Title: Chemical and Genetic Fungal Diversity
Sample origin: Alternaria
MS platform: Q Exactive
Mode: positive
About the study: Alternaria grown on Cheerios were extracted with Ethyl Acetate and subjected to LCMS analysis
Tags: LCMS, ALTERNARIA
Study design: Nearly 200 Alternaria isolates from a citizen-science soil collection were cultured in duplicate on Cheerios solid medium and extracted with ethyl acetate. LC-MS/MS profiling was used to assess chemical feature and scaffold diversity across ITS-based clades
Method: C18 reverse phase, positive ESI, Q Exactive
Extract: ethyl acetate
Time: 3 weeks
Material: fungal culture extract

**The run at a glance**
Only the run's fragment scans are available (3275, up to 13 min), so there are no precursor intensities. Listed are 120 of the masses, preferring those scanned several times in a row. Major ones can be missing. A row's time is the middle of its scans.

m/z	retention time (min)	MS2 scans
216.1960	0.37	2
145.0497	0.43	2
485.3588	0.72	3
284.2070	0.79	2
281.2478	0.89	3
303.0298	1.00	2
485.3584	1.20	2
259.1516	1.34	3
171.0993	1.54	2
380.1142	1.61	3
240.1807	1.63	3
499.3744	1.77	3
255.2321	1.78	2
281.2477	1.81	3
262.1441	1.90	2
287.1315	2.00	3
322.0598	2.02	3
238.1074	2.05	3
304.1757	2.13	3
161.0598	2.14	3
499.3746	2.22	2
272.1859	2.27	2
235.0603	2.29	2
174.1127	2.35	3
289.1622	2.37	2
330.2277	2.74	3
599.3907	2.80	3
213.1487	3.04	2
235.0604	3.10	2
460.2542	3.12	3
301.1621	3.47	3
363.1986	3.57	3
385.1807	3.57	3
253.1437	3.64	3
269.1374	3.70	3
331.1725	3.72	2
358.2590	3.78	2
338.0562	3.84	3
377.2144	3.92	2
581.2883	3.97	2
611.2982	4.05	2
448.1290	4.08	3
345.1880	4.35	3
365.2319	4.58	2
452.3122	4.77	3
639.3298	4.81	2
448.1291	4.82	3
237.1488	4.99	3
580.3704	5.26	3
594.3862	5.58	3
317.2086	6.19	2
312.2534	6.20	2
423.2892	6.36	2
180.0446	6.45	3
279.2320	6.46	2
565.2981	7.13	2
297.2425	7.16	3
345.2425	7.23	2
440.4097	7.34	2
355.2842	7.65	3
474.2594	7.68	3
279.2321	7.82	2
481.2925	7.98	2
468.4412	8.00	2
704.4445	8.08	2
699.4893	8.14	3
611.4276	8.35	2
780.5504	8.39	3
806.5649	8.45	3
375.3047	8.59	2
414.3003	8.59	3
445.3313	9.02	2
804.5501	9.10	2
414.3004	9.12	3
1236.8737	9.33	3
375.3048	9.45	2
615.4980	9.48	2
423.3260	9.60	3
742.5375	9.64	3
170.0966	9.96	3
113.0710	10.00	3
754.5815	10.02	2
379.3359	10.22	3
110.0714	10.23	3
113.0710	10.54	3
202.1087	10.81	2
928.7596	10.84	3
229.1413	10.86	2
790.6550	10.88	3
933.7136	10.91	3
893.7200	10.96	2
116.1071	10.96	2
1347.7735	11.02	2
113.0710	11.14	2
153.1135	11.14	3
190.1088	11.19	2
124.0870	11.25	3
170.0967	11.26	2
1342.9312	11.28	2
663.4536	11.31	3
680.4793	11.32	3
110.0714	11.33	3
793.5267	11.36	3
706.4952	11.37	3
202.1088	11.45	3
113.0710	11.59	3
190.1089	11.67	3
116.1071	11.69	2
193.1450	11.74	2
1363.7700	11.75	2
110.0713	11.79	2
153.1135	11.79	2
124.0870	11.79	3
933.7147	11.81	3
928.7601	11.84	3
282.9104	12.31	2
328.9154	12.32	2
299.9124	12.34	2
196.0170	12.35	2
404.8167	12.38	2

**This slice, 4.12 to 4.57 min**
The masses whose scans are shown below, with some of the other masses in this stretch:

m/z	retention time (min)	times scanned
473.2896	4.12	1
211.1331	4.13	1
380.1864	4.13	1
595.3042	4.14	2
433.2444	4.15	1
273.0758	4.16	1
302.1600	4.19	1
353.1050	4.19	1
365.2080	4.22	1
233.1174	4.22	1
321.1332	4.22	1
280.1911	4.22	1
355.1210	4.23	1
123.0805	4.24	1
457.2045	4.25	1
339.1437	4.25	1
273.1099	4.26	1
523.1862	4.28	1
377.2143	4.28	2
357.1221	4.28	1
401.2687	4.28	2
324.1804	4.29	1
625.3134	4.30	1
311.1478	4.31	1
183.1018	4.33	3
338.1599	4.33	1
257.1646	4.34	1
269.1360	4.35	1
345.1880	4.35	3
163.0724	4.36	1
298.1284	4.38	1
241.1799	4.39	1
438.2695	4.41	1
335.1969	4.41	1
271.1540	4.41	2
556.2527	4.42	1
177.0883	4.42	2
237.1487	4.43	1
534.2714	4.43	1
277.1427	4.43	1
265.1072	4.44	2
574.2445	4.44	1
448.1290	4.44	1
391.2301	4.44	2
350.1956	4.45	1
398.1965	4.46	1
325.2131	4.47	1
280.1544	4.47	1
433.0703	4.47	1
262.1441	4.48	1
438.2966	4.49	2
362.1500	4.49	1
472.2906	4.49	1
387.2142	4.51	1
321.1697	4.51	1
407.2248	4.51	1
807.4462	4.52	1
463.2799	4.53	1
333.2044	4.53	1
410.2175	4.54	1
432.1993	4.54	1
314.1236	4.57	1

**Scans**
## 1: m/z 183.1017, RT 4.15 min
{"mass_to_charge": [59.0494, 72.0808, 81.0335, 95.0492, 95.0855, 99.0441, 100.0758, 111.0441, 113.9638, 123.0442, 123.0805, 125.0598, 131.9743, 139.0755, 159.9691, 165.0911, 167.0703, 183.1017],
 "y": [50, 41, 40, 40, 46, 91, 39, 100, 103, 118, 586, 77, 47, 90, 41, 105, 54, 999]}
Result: Likely formula C10H14O3 ([M+H]+, ion C10H15O3+).
Fragment ions: 183.1017 precursor; 167.0703 C9H11O3+; 165.0911 C10H13O2+; 139.0755 C8H11O2+; 125.0598 C7H9O2+; 123.0805 C8H11O+; 123.0442 C7H7O2+; 111.0441 C6H7O2+; 99.0441 C5H7O2+; 95.0855 C7H11+; 95.0492 C6H7O+; 81.0335 C5H5O+; 59.0494 C3H7O+

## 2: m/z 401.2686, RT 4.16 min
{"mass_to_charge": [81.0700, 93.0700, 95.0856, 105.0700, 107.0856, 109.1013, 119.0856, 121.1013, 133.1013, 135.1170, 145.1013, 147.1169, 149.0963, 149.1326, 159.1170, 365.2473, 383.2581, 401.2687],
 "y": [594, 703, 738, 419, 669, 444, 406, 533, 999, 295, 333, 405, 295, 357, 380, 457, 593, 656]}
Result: Composition C25H37O4+; not identified further.
Fragment ions: 401.2687 precursor; 383.2581 C25H35O3+; 365.2473 C25H33O2+; 159.1170 C12H15+; 149.1326 C11H17+; 149.0963 C10H13O+; 147.1169 C11H15+; 145.1013 C11H13+; 135.1170 C10H15+; 133.1013 C10H13+; 121.1013 C9H13+; 119.0856 C9H11+; 109.1013 C8H13+; 107.0856 C8H11+; 105.0700 C8H9+; 95.0856 C7H11+; 93.0700 C7H9+; 81.0700 C6H9+

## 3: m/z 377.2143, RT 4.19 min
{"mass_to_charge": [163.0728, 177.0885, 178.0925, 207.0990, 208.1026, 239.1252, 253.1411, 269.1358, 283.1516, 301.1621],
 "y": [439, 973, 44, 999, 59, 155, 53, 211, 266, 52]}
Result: [M+H]+ of C14H28N6O6; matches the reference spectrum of COCN(CO)c1nc(N(COC)COC)nc(N(COC)COC)n1.
Fragment ions: 301.1621 C11H21N6O4+; 283.1516 C11H19N6O3+; 207.0990 C8H11N6O+; 177.0885 C7H9N6+; 163.0728 C6H7N6+

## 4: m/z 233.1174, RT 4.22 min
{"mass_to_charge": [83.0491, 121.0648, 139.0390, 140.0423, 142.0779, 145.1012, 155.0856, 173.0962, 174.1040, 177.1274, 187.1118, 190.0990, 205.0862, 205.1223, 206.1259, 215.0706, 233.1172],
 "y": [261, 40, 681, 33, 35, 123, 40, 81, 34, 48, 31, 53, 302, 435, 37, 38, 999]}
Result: Composition C14H17O3+; not identified further.
Fragment ions: 233.1172 precursor; 205.1223 C13H17O2+; 205.0862 C12H13O3+; 187.1118 C13H15O+; 177.1274 C12H17O+; 173.0962 C12H13O+; 155.0856 C12H11+; 145.1012 C11H13+; 139.0390 C7H7O3+; 121.0648 C8H9O+; 83.0491 C5H7O+

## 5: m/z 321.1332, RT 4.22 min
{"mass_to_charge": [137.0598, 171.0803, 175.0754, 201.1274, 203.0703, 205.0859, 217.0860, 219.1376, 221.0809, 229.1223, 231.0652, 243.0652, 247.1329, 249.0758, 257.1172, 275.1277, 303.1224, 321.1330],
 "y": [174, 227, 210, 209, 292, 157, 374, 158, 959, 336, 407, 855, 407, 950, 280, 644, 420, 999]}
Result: Composition C17H21O6+; not identified further.
Fragment ions: 321.1330 precursor; 303.1224 C17H19O5+; 275.1277 C16H19O4+; 257.1172 C16H17O3+; 249.0758 C13H13O5+; 247.1329 C15H19O3+; 243.0652 C14H11O4+; 231.0652 C13H11O4+; 229.1223 C15H17O2+; 221.0809 C12H13O4+; 219.1376 C14H19O2+; 217.0860 C13H13O3+; 205.0859 C12H13O3+; 203.0703 C12H11O3+; 201.1274 C14H17O+; 175.0754 C11H11O2+; 171.0803 C12H11O+; 137.0598 C8H9O2+

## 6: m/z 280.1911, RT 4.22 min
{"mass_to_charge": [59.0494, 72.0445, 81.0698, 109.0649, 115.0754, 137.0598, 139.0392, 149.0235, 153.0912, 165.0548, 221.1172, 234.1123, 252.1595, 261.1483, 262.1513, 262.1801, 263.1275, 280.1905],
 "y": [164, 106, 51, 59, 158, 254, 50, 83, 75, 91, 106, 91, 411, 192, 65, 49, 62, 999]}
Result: Ion formula probably C16H26NO3+.
Fragment ions: 280.1905 precursor; 262.1801 C16H24NO2+; 252.1595 C14H22NO3+; 221.1172 C13H17O3+; 165.0548 C9H9O3+; 153.0912 C9H13O2+; 149.0235 C8H5O3+; 139.0392 C7H7O3+; 137.0598 C8H9O2+; 115.0754 C6H11O2+; 109.0649 C7H9O+; 81.0698 C6H9+; 72.0445 C3H6NO+; 59.0494 C3H7O+

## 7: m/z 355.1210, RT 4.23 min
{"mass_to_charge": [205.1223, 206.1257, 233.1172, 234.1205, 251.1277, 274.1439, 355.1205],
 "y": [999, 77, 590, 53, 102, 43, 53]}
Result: Ion formula probably C17H23O6S+.
Fragment ions: 355.1205 precursor; 251.1277 C14H19O4+; 233.1172 C14H17O3+; 205.1223 C13H17O2+

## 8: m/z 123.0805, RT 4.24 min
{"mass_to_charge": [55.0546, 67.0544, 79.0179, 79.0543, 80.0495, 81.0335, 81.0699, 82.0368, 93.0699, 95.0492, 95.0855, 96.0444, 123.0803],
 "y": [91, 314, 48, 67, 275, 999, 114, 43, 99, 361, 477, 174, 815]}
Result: Composition C8H11O+; not identified further.
Fragment ions: 123.0803 precursor; 95.0855 C7H11+; 95.0492 C6H7O+; 93.0699 C7H9+; 81.0699 C6H9+; 81.0335 C5H5O+; 79.0543 C6H7+; 79.0179 C5H3O+; 67.0544 C5H7+; 55.0546 C4H7+

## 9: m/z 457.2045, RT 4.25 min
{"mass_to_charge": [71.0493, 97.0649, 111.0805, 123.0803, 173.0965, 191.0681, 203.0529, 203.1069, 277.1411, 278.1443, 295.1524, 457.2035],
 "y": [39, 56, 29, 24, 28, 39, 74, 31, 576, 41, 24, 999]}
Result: Ion formula probably C20H34NaO10+.
Fragment ions: 457.2035 precursor; 295.1524 C14H24NaO5+; 277.1411 C14H22NaO4+; 203.1069 C13H15O2+; 203.0529 C6H12NaO6+; 191.0681 C9H12NaO3+; 173.0965 C12H13O+; 123.0803 C8H11O+; 111.0805 C7H11O+; 97.0649 C6H9O+; 71.0493 C4H7O+

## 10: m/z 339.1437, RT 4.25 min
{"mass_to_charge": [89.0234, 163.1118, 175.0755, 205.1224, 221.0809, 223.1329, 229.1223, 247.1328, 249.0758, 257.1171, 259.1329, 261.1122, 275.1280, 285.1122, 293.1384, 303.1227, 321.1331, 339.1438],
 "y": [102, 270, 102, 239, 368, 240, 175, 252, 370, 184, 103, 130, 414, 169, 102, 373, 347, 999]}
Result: Likely formula C17H22O7 ([M+H]+, ion C17H23O7+).
Fragment ions: 339.1438 precursor; 321.1331 C17H21O6+; 303.1227 C17H19O5+; 293.1384 C16H21O5+; 285.1122 C17H17O4+; 275.1280 C16H19O4+; 261.1122 C15H17O4+; 259.1329 C16H19O3+; 257.1171 C16H17O3+; 249.0758 C13H13O5+; 247.1328 C15H19O3+; 229.1223 C15H17O2+; 223.1329 C13H19O3+; 221.0809 C12H13O4+; 205.1224 C13H17O2+; 175.0755 C11H11O2+; 163.1118 C11H15O+; 89.0234 C3H5O3+

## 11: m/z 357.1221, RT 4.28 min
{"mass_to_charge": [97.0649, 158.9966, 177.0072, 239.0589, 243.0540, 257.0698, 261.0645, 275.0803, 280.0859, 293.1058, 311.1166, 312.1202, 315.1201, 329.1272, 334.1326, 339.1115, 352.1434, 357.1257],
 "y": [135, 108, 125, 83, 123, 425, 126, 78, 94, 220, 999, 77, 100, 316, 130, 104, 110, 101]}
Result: Precursor loses H2O to 339.1115, CO to 329.1272, CH2O2 to 311.1166, CH2O2 + H2O to 293.1058. By mass alone: 97.0649 C6H9O+. No confident formula. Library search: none.

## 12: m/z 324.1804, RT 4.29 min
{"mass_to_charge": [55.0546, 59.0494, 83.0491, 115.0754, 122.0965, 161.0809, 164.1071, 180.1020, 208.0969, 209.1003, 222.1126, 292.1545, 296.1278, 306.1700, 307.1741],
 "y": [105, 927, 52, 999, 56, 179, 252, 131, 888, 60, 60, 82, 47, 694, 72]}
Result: Composition C17H26NO5+; not identified further.
Fragment ions: 306.1700 C17H24NO4+; 292.1545 C16H22NO4+; 222.1126 C12H16NO3+; 208.0969 C11H14NO3+; 180.1020 C10H14NO2+; 164.1071 C10H14NO+; 161.0809 C7H13O4+; 122.0965 C8H12N+; 115.0754 C6H11O2+; 83.0491 C5H7O+; 59.0494 C3H7O+; 55.0546 C4H7+

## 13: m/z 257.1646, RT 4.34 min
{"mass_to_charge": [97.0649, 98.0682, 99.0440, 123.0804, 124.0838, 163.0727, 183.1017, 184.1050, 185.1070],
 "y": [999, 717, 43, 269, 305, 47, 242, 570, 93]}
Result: By mass alone: 123.0804 C8H11O+, 97.0649 C6H9O+. No confident formula. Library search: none.

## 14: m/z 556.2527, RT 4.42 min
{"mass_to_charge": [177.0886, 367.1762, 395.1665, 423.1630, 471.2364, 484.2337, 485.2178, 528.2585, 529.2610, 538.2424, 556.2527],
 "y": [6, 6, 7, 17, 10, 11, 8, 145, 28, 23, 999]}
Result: Likely formula C29H35N5O5 ([M+Na]+, ion C29H35N5NaO5+). Class: Carboxylic acids and derivatives.
Fragment ions: 556.2527 precursor; 538.2424 C29H33N5NaO4+; 528.2585 C28H35N5NaO4+; 471.2364 C26H32N4NaO3+; 423.1630 C20H24N4NaO5+; 367.1762 C20H23N4O3+; 177.0886 C9H14NaO2+

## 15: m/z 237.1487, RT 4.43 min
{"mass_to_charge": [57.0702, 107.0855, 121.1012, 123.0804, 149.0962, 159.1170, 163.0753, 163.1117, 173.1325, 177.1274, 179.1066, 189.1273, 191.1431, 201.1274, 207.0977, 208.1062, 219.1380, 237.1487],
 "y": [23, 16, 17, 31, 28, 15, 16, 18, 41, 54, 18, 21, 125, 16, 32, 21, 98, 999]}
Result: Likely formula C14H20O3 ([M+H]+, ion C14H21O3+).
Fragment ions: 237.1487 precursor; 219.1380 C14H19O2+; 201.1274 C14H17O+; 191.1431 C13H19O+; 189.1273 C13H17O+; 179.1066 C11H15O2+; 177.1274 C12H17O+; 173.1325 C13H17+; 163.1117 C11H15O+; 163.0753 C10H11O2+; 159.1170 C12H15+; 149.0962 C10H13O+; 123.0804 C8H11O+; 121.1012 C9H13+; 107.0855 C8H11+; 57.0702 C4H9+

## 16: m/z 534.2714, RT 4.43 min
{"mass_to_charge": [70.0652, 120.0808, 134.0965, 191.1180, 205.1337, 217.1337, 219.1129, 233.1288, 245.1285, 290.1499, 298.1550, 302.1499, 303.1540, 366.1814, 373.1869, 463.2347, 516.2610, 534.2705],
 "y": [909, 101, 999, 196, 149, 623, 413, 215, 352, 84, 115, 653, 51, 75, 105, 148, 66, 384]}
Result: Comes out with scan 14, and together they fit one molecule, C29H35N5O5, as [M+Na]+ there and [M+H]+ here. That would make the ion C29H36N5O5+.
Ranked candidates for C29H35N5O5 [M+H]+: 20% CC1NC(=O)C(Cc2ccccc2)N(C)C(=O)CNC(=O)C(Cc2ccccc2)NC(=O)C2CCCN2C1=O (in silico); 80% none of these
Fragment ions: 534.2705 precursor; 516.2610 C29H34N5O4+; 463.2347 C26H31N4O4+; 373.1869 C19H25N4O4+; 366.1814 C21H24N3O3+; 302.1499 C16H20N3O3+; 298.1550 C17H20N3O2+; 290.1499 C15H20N3O3+; 245.1285 C14H17N2O2+; 233.1288 C13H17N2O2+; 219.1129 C12H15N2O2+; 217.1337 C13H17N2O+; 205.1337 C12H17N2O+; 191.1180 C11H15N2O+; 134.0965 C9H12N+; 120.0808 C8H10N+; 70.0652 C4H8N+

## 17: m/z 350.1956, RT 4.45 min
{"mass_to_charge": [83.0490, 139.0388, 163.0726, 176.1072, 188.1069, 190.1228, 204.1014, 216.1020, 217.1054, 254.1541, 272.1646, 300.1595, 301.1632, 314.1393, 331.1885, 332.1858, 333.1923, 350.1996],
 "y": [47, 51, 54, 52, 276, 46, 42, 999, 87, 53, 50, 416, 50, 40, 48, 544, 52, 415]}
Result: Ion formula probably C19H28NO5+.
Fragment ions: 350.1996 precursor; 332.1858 C19H26NO4+; 300.1595 C18H22NO3+; 272.1646 C17H22NO2+; 254.1541 C17H20NO+; 216.1020 C13H14NO2+; 204.1014 C12H14NO2+; 190.1228 C12H16NO+; 188.1069 C12H14NO+; 176.1072 C11H14NO+; 139.0388 C7H7O3+; 83.0490 C5H7O+

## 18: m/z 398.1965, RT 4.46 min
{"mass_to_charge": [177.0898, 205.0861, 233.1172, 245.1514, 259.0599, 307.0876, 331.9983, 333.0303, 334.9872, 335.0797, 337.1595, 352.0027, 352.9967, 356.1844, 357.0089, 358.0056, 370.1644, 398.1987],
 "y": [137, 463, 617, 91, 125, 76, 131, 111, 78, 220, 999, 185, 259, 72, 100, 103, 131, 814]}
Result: Precursor loses C2H4 to 370.1644. No confident formula. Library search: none.

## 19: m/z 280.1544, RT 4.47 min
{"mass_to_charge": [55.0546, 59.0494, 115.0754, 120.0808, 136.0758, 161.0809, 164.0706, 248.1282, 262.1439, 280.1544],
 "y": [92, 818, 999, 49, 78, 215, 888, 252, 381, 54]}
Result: Composition C15H22NO4+; not identified further. Class: Benzene and substituted derivatives.
Fragment ions: 280.1544 precursor; 262.1439 C15H20NO3+; 248.1282 C14H18NO3+; 164.0706 C9H10NO2+; 161.0809 C7H13O4+; 136.0758 C8H10NO+; 120.0808 C8H10N+; 115.0754 C6H11O2+; 59.0494 C3H7O+; 55.0546 C4H7+

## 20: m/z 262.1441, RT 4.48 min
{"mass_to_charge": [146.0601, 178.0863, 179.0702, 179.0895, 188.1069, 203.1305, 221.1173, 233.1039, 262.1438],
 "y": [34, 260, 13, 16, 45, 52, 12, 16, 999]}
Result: Ion formula probably C15H20NO3+.
Fragment ions: 262.1438 precursor; 221.1173 C13H17O3+; 203.1305 C13H17NO+•; 188.1069 C12H14NO+; 179.0702 C10H11O3+; 178.0863 C10H12NO2+; 146.0601 C9H8NO+

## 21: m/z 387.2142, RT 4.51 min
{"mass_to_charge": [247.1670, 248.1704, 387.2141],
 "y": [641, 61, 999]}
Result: Likely formula C21H32O5 ([M+Na]+, ion C21H32NaO5+).
Ranked candidates for C21H32O5 [M+Na]+: 22% Talarolutin B, CC1CC(=O)C2=C(O1)OC1(C)CCC3C(C)(C)C(O)CC(O)C3(C)C1C2; 11% Tricycloalternarene 6a, CC(CCC(O)C(C)(C)O)C1=CCC2(C)OC3=C(CC12)C(=O)CCC3O; 11% Tricycloalternarene E, CC(CO)CCCC(C)C1=CCC2(C)OC3=C(CC12O)C(=O)C(O)CC3; 8% Tricycloalternarene 6b, CC(CCC(O)C(C)(C)O)C1=CCC2(C)OC3=C(CC12)C(=O)C(O)CC3; 48% none of these
Fragment ions: 387.2141 precursor; 247.1670 C14H24NaO2+

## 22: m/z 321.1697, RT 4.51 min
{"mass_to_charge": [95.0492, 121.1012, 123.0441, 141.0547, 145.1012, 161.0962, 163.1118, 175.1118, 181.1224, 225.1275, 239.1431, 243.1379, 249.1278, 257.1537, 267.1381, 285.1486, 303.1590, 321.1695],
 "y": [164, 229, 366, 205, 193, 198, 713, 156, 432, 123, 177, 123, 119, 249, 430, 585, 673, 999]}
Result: Likely formula C18H24O5 ([M+H]+, ion C18H25O5+).
Ranked candidates for C18H24O5 [M+H]+: 4% CC12CCC3C(CCC4(O)C(O)C(=O)C=CC34O)C1CCC2=O; 3% Tricycloalternarene L, CC(CCC(=O)O)C1=CCC2(C)OC3=C(CC12)C(=O)CCC3O; 3% Tricycloalternarene a, CC(CCC(=O)O)C1=CCC2(C)OC3=C(CC12)C(=O)C(O)CC3; 90% none of these
Fragment ions: 321.1695 precursor; 303.1590 C18H23O4+; 285.1486 C18H21O3+; 267.1381 C18H19O2+; 257.1537 C17H21O2+; 249.1278 C18H17O+; 243.1379 C16H19O2+; 239.1431 C17H19O+; 225.1275 C16H17O+; 181.1224 C11H17O2+; 175.1118 C12H15O+; 163.1118 C11H15O+; 161.0962 C11H13O+; 145.1012 C11H13+; 141.0547 C7H9O3+; 123.0441 C7H7O2+; 121.1012 C9H13+; 95.0492 C6H7O+

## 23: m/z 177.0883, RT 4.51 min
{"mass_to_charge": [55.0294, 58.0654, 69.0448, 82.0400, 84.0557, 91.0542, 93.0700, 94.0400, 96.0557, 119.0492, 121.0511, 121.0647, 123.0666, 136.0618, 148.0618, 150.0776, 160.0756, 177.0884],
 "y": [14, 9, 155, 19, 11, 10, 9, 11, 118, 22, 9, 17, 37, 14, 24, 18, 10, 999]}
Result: Composition C7H9N6+; not identified further. Possibly formed in the source.
Fragment ions: 177.0884 precursor; 150.0776 C6H8N5+; 148.0618 C6H6N5+; 136.0618 C5H6N5+; 123.0666 C5H7N4+; 121.0511 C5H5N4+; 96.0557 C4H6N3+; 94.0400 C4H4N3+; 84.0557 C3H6N3+; 82.0400 C3H4N3+; 69.0448 C3H5N2+; 55.0294 C2H3N2+

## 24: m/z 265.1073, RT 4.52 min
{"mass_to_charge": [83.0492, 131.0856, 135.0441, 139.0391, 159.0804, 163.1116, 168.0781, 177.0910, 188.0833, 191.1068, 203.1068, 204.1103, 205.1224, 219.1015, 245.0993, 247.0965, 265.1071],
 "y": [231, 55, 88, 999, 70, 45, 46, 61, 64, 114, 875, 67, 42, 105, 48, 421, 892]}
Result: Composition C14H17O5+; not identified further.
Fragment ions: 265.1071 precursor; 247.0965 C14H15O4+; 219.1015 C13H15O3+; 203.1068 C13H15O2+; 191.1068 C12H15O2+; 177.0910 C11H13O2+; 163.1116 C11H15O+; 159.0804 C11H11O+; 139.0391 C7H7O3+; 135.0441 C8H7O2+; 131.0856 C10H11+; 83.0492 C5H7O+

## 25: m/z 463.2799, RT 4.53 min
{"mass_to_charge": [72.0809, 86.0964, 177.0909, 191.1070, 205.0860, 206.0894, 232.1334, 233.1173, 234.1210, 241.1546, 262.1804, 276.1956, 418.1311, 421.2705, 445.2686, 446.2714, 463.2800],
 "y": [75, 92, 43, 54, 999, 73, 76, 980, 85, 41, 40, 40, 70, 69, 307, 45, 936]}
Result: Ion formula probably C25H39N2O6+.
Fragment ions: 463.2800 precursor; 445.2686 C25H37N2O5+; 421.2705 C23H37N2O5+; 276.1956 C17H26NO2+; 262.1804 C16H24NO2+; 241.1546 C12H21N2O3+; 233.1173 C14H17O3+; 232.1334 C14H18NO2+; 205.0860 C12H13O3+; 191.1070 C12H15O2+; 177.0909 C11H13O2+; 86.0964 C5H12N+; 72.0809 C4H10N+

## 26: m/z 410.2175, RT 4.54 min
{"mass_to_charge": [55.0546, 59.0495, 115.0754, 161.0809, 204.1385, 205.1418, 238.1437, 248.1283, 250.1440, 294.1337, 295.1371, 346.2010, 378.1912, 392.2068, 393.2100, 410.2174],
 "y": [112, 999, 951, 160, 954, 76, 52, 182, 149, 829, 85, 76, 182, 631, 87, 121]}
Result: Likely formula C21H31NO7 ([M+H]+, ion C21H32NO7+).
Fragment ions: 410.2174 precursor; 392.2068 C21H30NO6+; 378.1912 C20H28NO6+; 346.2010 C20H28NO4+; 294.1337 C15H20NO5+; 250.1440 C14H20NO3+; 248.1283 C14H18NO3+; 238.1437 C13H20NO3+; 204.1385 C13H18NO+; 161.0809 C7H13O4+; 115.0754 C6H11O2+; 59.0495 C3H7O+; 55.0546 C4H7+

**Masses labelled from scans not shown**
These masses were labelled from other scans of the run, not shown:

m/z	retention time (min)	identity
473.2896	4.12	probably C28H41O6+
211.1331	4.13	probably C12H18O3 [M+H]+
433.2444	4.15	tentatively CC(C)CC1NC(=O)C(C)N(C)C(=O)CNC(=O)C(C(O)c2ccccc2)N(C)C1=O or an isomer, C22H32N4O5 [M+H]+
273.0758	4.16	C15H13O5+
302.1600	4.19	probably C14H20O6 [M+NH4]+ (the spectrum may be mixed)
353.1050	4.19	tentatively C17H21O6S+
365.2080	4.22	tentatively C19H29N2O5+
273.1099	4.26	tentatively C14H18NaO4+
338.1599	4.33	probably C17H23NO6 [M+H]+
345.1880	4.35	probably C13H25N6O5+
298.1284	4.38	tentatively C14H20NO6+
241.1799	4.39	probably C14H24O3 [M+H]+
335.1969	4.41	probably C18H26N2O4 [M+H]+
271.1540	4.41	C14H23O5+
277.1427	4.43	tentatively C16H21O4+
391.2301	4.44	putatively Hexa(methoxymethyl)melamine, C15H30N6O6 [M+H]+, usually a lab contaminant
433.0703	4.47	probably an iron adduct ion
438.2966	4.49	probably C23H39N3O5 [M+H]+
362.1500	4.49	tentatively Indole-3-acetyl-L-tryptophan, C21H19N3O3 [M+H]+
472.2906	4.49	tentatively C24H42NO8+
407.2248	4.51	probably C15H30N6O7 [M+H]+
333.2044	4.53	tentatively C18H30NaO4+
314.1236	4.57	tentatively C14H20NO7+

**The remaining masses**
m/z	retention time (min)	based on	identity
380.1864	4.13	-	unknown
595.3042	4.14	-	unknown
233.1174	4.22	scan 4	C14H17O3+
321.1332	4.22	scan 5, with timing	probably [M+H-H2O]+ of the molecule that gives 339.1437 (C17H22O7)
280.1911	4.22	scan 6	tentatively C16H26NO3+
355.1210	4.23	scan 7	tentatively C17H23O6S+
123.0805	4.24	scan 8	C8H11O+
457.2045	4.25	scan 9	tentatively C20H34NaO10+
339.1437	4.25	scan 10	probably C17H22O7 [M+H]+
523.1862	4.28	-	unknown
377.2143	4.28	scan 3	putatively COCN(CO)c1nc(N(COC)COC)nc(N(COC)COC)n1, C14H28N6O6 [M+H]+, usually a lab contaminant
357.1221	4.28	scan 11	unknown
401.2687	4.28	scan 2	C25H37O4+
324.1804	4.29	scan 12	C17H26NO5+
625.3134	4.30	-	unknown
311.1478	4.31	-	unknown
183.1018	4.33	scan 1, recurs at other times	probably C10H14O3 [M+H]+ (perhaps background, or a peak's tail)
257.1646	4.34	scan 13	unknown
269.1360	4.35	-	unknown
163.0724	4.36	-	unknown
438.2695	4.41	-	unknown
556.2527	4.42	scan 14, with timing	probably [M+Na]+ of the molecule that gives 534.2714 (C29H35N5O5)
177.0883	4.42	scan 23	C7H9N6+
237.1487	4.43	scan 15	probably C14H20O3 [M+H]+
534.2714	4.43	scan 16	probably C29H35N5O5 [M+H]+
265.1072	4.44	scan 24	C14H17O5+
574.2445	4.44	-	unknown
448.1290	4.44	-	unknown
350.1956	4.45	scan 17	tentatively C19H28NO5+
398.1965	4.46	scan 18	unknown
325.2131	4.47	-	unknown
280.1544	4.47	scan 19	C15H22NO4+
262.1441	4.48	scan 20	tentatively C15H20NO3+
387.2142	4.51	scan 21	probably C21H32O5 [M+Na]+
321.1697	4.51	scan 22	probably C18H24O5 [M+H]+
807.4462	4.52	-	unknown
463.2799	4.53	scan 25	tentatively C25H39N2O6+
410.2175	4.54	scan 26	probably C21H31NO7 [M+H]+
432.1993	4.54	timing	probably [M+Na]+ of the molecule that gives 410.2175 (C21H31NO7)

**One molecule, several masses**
- At 4.25 min, 2 masses probably come from one molecule, C17H22O7: 339.1437 [M+H]+ and 321.1332 [M+H-H2O]+.
- At 4.43 min, 2 masses probably come from one molecule, C29H35N5O5: 534.2714 [M+H]+ and 556.2527 [M+Na]+.
- At 4.54 min, 2 masses probably come from one molecule, C21H31NO7: 410.2175 [M+H]+ and 432.1993 [M+Na]+.